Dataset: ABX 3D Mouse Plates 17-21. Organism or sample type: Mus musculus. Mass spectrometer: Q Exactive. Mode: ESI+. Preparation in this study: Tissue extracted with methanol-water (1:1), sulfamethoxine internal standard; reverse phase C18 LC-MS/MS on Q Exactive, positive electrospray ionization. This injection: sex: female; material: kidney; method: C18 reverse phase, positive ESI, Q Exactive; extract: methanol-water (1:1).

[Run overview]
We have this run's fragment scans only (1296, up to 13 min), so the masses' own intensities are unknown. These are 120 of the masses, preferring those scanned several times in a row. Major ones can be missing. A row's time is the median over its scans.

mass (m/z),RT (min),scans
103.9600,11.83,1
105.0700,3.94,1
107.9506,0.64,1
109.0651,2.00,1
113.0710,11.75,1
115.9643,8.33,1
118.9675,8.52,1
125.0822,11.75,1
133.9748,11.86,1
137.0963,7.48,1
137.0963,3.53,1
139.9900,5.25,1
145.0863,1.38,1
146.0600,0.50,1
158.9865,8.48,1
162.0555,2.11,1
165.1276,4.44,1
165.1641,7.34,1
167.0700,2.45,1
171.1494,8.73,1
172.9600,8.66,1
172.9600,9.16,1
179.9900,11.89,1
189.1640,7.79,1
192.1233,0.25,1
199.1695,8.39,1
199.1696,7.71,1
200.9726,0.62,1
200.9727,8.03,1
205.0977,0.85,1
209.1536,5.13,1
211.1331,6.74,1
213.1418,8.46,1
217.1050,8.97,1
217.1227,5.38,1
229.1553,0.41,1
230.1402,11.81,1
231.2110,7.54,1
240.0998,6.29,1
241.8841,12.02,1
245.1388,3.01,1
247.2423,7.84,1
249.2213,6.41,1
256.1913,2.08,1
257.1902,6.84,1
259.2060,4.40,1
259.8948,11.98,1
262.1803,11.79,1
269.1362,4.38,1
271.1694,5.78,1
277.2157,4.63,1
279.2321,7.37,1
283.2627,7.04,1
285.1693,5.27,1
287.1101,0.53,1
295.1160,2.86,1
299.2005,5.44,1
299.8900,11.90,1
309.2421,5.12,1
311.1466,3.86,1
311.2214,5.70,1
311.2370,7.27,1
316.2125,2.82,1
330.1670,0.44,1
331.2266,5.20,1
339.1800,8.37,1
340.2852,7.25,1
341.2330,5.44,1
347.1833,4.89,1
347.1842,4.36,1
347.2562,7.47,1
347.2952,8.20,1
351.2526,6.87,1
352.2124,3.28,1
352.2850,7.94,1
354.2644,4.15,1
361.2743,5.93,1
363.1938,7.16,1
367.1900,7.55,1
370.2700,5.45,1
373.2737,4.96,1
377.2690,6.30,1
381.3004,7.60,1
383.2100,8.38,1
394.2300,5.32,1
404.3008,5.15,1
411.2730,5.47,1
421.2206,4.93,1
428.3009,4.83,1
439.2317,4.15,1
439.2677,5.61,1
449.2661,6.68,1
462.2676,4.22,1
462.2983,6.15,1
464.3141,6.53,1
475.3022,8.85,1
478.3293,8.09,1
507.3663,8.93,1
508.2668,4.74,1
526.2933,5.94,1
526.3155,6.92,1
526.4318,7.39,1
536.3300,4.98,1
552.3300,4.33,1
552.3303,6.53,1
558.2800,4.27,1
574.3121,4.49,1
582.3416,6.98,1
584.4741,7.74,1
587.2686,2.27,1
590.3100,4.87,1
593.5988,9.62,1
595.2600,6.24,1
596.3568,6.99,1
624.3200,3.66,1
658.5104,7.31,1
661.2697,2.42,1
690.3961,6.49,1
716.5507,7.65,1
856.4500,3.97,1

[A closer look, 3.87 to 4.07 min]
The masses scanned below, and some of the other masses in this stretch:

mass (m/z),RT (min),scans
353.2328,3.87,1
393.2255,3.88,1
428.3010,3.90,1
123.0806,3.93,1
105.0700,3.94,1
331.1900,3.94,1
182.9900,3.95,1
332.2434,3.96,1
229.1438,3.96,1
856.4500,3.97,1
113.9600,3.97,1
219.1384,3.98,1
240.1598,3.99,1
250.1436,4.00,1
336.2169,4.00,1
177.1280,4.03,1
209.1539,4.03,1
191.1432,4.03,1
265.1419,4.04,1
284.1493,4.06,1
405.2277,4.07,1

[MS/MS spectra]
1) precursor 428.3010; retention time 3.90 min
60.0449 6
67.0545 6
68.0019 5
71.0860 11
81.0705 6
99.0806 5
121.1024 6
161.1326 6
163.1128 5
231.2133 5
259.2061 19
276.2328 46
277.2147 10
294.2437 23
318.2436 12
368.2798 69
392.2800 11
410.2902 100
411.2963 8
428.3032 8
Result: Ion C23H42NO6+, likely [M+H]+ of C23H41NO6; structure open. Confidence 0.70.
Peaks: 60.0449 C2H6NO+; 67.0545 C5H7+; 71.0860 C5H11+; 81.0705 C6H9+; 99.0806 C6H11O+; 161.1326 C12H17+; 163.1128 C11H15O+; 276.2328 C18H30NO+; 294.2437 C18H32NO2+; 318.2436 C20H32NO2+; 368.2798 C21H38NO4+; 392.2800 C23H38NO4+; 410.2902 C23H40NO5+; 428.3032 C23H42NO6+ (precursor)

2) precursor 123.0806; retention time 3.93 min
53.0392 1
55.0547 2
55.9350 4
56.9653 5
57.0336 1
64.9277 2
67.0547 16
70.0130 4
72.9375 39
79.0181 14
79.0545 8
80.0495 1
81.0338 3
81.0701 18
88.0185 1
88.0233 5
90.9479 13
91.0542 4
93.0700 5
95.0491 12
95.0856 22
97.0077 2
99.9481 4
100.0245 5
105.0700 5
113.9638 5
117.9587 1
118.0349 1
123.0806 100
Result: Ion C8H11O+, likely [M+H]+ of C8H10O; structure open. Confidence 0.98.
Peaks: 55.0547 C4H7+; 67.0547 C5H7+; 79.0181 C5H3O+; 79.0545 C6H7+; 81.0338 C5H5O+; 81.0701 C6H9+; 91.0542 C7H7+; 93.0700 C7H9+; 95.0491 C6H7O+; 95.0856 C7H11+; 105.0700 C8H9+; 123.0806 C8H11O+ (precursor)

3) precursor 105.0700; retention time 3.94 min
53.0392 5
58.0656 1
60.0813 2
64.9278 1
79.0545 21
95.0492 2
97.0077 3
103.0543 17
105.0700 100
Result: Appears at about the same time as scan 2, and the two masses fit one molecule, C8H10O, as [M+H]+ there and [M+H-H2O]+ here. That would make the ion C8H9+.
Peaks: 53.0392 C4H5+; 79.0545 C6H7+; 105.0700 C8H9+ (precursor)

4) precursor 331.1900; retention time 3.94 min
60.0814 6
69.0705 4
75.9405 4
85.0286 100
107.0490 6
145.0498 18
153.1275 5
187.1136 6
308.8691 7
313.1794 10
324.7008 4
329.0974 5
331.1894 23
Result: Ion formula probably C20H27O4+. Confidence 0.76.
Peaks: 69.0705 C5H9+; 85.0286 C4H5O2+; 107.0490 C7H7O+; 145.0498 C6H9O4+; 153.1275 C10H17O+; 313.1794 C20H25O3+; 331.1894 C20H27O4+ (precursor)
Ranked candidates for C20H26O4 [M+H]+: CC(=O)C1C(=O)CC(C)(O)C(C(C)=O)C1c1ccc(C(C)C)cc1 0.06; Penicillipyrone B, Cc1cc(=O)c2c(o1)OC1C(CCC3C(C)(C)C(=O)CCC13C)C2 0.04; other 0.90

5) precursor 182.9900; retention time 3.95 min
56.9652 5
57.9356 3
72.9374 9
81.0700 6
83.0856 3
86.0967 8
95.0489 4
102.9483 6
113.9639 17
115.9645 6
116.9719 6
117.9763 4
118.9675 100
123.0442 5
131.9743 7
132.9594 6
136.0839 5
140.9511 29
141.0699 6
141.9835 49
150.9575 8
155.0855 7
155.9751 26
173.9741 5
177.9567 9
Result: Reads as inorganic or metal-containing ion. Confidence 0.80.

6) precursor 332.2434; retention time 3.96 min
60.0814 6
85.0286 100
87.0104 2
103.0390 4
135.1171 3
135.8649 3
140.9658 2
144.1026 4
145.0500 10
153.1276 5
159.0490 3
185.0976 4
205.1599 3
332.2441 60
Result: Lipid: CAR 10:0;O (C17H33NO5, [M+H]+).
Peaks: 60.0814 C3H10N+; 85.0286 C4H5O2+; 145.0500 C6H9O4+; 153.1276 C10H17O+; 332.2441 C17H34NO5+ (precursor)

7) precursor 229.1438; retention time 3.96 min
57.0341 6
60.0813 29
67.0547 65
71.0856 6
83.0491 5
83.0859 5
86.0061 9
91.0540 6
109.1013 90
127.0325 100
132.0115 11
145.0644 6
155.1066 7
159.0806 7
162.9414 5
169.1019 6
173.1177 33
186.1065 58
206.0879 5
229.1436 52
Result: Ion C12H21O4+, likely [M+H]+ of C12H20O4; structure open.

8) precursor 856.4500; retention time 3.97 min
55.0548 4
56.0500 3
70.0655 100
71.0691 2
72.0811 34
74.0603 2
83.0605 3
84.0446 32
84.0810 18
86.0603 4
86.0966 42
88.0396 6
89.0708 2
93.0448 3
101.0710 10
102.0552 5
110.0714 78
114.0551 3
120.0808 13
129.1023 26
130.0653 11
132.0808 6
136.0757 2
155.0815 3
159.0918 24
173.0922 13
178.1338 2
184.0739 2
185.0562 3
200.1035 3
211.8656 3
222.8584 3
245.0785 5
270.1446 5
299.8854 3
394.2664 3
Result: By mass alone: 173.0922 C7H13N2O3+, 159.0918 C10H11N2+, 132.0808 C9H10N+, 130.0653 C9H8N+, 129.1023 C6H13N2O+, 120.0808 C8H10N+, 110.0714 C5H8N3+, 102.0552 C4H8NO2+, 101.0710 C4H9N2O+, 88.0396 C3H6NO2+, 86.0966 C5H12N+, 84.0810 C5H10N+, 84.0446 C4H6NO+, 72.0811 C4H10N+, 70.0655 C4H8N+. Often a marker: 159.0918 (tryptophan immonium), 110.0714 (histidine immonium), 84.0810 (lysine or pipecolate immonium); isomers are possible. No formula scored well. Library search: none.

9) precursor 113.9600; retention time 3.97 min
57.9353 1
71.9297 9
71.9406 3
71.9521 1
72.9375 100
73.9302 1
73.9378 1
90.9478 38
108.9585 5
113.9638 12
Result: Reads as inorganic or metal-containing ion. Confidence 0.80.

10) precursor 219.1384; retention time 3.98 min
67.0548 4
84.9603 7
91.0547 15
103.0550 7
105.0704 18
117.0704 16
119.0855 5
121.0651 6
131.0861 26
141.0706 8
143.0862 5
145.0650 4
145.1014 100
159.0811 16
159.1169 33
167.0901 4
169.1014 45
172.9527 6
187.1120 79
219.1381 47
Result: Ion formula C14H19O2+; adduct and structure open. Confidence 1.00.
Peaks: 91.0547 C7H7+; 103.0550 C8H7+; 105.0704 C8H9+; 117.0704 C9H9+; 119.0855 C9H11+; 121.0651 C8H9O+; 131.0861 C10H11+; 141.0706 C11H9+; 143.0862 C11H11+; 145.0650 C10H9O+; 145.1014 C11H13+; 159.0811 C11H11O+; 159.1169 C12H15+; 169.1014 C13H13+; 187.1120 C13H15O+; 219.1381 C14H19O2+ (precursor)

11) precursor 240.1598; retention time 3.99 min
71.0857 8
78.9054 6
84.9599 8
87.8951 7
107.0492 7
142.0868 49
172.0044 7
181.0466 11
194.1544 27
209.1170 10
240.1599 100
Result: Ion formula C13H22NO3+; adduct and structure open. Confidence 1.00. Likely class: Carboxylic acids and derivatives.
Peaks: 71.0857 C5H11+; 107.0492 C7H7O+; 142.0868 C7H12NO2+; 194.1544 C12H20NO+; 209.1170 C12H17O3+; 240.1599 C13H22NO3+ (precursor)

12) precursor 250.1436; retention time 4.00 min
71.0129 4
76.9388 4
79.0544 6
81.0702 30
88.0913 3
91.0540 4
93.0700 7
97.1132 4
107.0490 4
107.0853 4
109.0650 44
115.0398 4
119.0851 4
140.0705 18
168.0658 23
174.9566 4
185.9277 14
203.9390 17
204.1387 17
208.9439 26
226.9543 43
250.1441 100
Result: Ion formula C14H20NO3+; adduct and structure open. A better scan would help confirm this. Confidence 0.95.
Peaks: 71.0129 C3H3O2+; 79.0544 C6H7+; 81.0702 C6H9+; 91.0540 C7H7+; 93.0700 C7H9+; 107.0490 C7H7O+; 107.0853 C8H11+; 109.0650 C7H9O+; 115.0398 C5H7O3+; 119.0851 C9H11+; 140.0705 C7H10NO2+; 168.0658 C8H10NO3+; 204.1387 C13H18NO+; 250.1441 C14H20NO3+ (precursor)

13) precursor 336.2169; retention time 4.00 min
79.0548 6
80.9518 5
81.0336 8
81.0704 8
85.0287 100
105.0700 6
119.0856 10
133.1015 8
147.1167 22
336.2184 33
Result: Ion formula C19H30NO4+; adduct and structure open. Confidence 1.00. Likely class: Fatty Acyls.
Peaks: 79.0548 C6H7+; 81.0336 C5H5O+; 81.0704 C6H9+; 85.0287 C4H5O2+; 105.0700 C8H9+; 119.0856 C9H11+; 133.1015 C10H13+; 147.1167 C11H15+; 336.2184 C19H30NO4+ (precursor)

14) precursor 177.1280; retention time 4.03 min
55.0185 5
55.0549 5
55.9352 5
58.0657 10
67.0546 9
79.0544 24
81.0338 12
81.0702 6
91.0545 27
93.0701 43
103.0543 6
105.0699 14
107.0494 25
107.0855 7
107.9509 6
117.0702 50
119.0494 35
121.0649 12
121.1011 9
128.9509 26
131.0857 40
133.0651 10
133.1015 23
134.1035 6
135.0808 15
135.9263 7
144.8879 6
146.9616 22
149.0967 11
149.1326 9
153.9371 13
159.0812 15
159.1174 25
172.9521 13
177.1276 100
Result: Ion formula C12H17O+; adduct and structure open. Confidence 1.00.
Peaks: 55.0185 C3H3O+; 55.0549 C4H7+; 67.0546 C5H7+; 79.0544 C6H7+; 81.0338 C5H5O+; 81.0702 C6H9+; 91.0545 C7H7+; 93.0701 C7H9+; 103.0543 C8H7+; 105.0699 C8H9+; 107.0494 C7H7O+; 107.0855 C8H11+; 117.0702 C9H9+; 119.0494 C8H7O+; 121.0649 C8H9O+; 121.1011 C9H13+; 131.0857 C10H11+; 133.0651 C9H9O+; 133.1015 C10H13+; 135.0808 C9H11O+; 149.0967 C10H13O+; 149.1326 C11H17+; 159.1174 C12H15+; 177.1276 C12H17O+ (precursor)

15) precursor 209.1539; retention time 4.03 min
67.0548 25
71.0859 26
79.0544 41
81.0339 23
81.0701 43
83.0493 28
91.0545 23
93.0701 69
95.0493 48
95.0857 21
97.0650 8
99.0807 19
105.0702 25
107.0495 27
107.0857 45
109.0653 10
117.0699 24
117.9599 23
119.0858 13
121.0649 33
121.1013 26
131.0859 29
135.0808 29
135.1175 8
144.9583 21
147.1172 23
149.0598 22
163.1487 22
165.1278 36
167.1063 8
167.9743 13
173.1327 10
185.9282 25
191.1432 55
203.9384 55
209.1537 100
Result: Ion formula C13H21O2+; adduct and structure open. Confidence 0.99.
Peaks: 67.0548 C5H7+; 71.0859 C5H11+; 79.0544 C6H7+; 81.0339 C5H5O+; 81.0701 C6H9+; 83.0493 C5H7O+; 91.0545 C7H7+; 93.0701 C7H9+; 95.0493 C6H7O+; 95.0857 C7H11+; 97.0650 C6H9O+; 99.0807 C6H11O+; 105.0702 C8H9+; 107.0495 C7H7O+; 107.0857 C8H11+; 109.0653 C7H9O+; 119.0858 C9H11+; 121.0649 C8H9O+; 121.1013 C9H13+; 131.0859 C10H11+; 135.0808 C9H11O+; 135.1175 C10H15+; 147.1172 C11H15+; 163.1487 C12H19+; 165.1278 C11H17O+; 167.1063 C10H15O2+; 173.1327 C13H17+; 191.1432 C13H19O+; 209.1537 C13H21O2+ (precursor)

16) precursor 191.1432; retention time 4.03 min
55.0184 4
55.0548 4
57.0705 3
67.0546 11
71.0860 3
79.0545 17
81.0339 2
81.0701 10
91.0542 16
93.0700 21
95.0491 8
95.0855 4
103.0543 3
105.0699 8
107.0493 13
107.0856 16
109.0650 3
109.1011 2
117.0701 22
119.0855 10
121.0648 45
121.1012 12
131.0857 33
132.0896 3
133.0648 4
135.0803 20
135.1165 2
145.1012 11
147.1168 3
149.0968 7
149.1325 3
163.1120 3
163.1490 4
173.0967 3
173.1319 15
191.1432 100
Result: Ion formula C13H19O+; adduct and structure open. Confidence 1.00.
Peaks: 55.0184 C3H3O+; 55.0548 C4H7+; 57.0705 C4H9+; 67.0546 C5H7+; 71.0860 C5H11+; 79.0545 C6H7+; 81.0339 C5H5O+; 81.0701 C6H9+; 91.0542 C7H7+; 93.0700 C7H9+; 95.0491 C6H7O+; 95.0855 C7H11+; 103.0543 C8H7+; 105.0699 C8H9+; 107.0493 C7H7O+; 107.0856 C8H11+; 109.0650 C7H9O+; 109.1011 C8H13+; 117.0701 C9H9+; 119.0855 C9H11+; 121.0648 C8H9O+; 121.1012 C9H13+; 131.0857 C10H11+; 133.0648 C9H9O+; 135.0803 C9H11O+; 135.1165 C10H15+; 145.1012 C11H13+; 147.1168 C11H15+; 149.0968 C10H13O+; 149.1325 C11H17+; 163.1120 C11H15O+; 163.1490 C12H19+; 173.1319 C13H17+; 191.1432 C13H19O+ (precursor)

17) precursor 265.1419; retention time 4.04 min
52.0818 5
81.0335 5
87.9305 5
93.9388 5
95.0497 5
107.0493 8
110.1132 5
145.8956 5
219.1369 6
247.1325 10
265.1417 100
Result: Ion formula probably C13H22NaO4+. This ion alone may not settle the call.

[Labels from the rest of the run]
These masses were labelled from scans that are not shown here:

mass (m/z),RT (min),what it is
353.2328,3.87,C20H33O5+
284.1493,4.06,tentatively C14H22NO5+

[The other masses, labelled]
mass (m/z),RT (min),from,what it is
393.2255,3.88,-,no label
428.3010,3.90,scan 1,probably C23H41NO6 [M+H]+
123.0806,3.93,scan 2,probably C8H10O [M+H]+
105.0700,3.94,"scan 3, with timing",probably [M+H-H2O]+ of the molecule that gives 123.0806 (C8H10O)
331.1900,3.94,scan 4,tentatively C20H27O4+
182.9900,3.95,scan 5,probably an inorganic or metal-containing ion
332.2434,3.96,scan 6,"CAR 10:0;O, C17H33NO5 [M+H]+"
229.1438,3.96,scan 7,probably C12H20O4 [M+H]+
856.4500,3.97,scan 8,no label
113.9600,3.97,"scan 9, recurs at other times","probably an inorganic or metal-containing ion (perhaps background, or a peak's tail)"
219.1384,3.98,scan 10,C14H19O2+
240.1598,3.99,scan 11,C13H22NO3+
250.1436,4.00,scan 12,probably C14H20NO3+
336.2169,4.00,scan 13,C19H30NO4+
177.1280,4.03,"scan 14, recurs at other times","C12H17O+ (perhaps background, or a peak's tail)"
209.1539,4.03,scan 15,C13H21O2+
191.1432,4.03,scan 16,C13H19O+
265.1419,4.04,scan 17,tentatively C13H22NaO4+
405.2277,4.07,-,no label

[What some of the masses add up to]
- At 3.93 min, 2 masses probably come from one molecule, C8H10O: 123.0806 [M+H]+ and 105.0700 [M+H-H2O]+.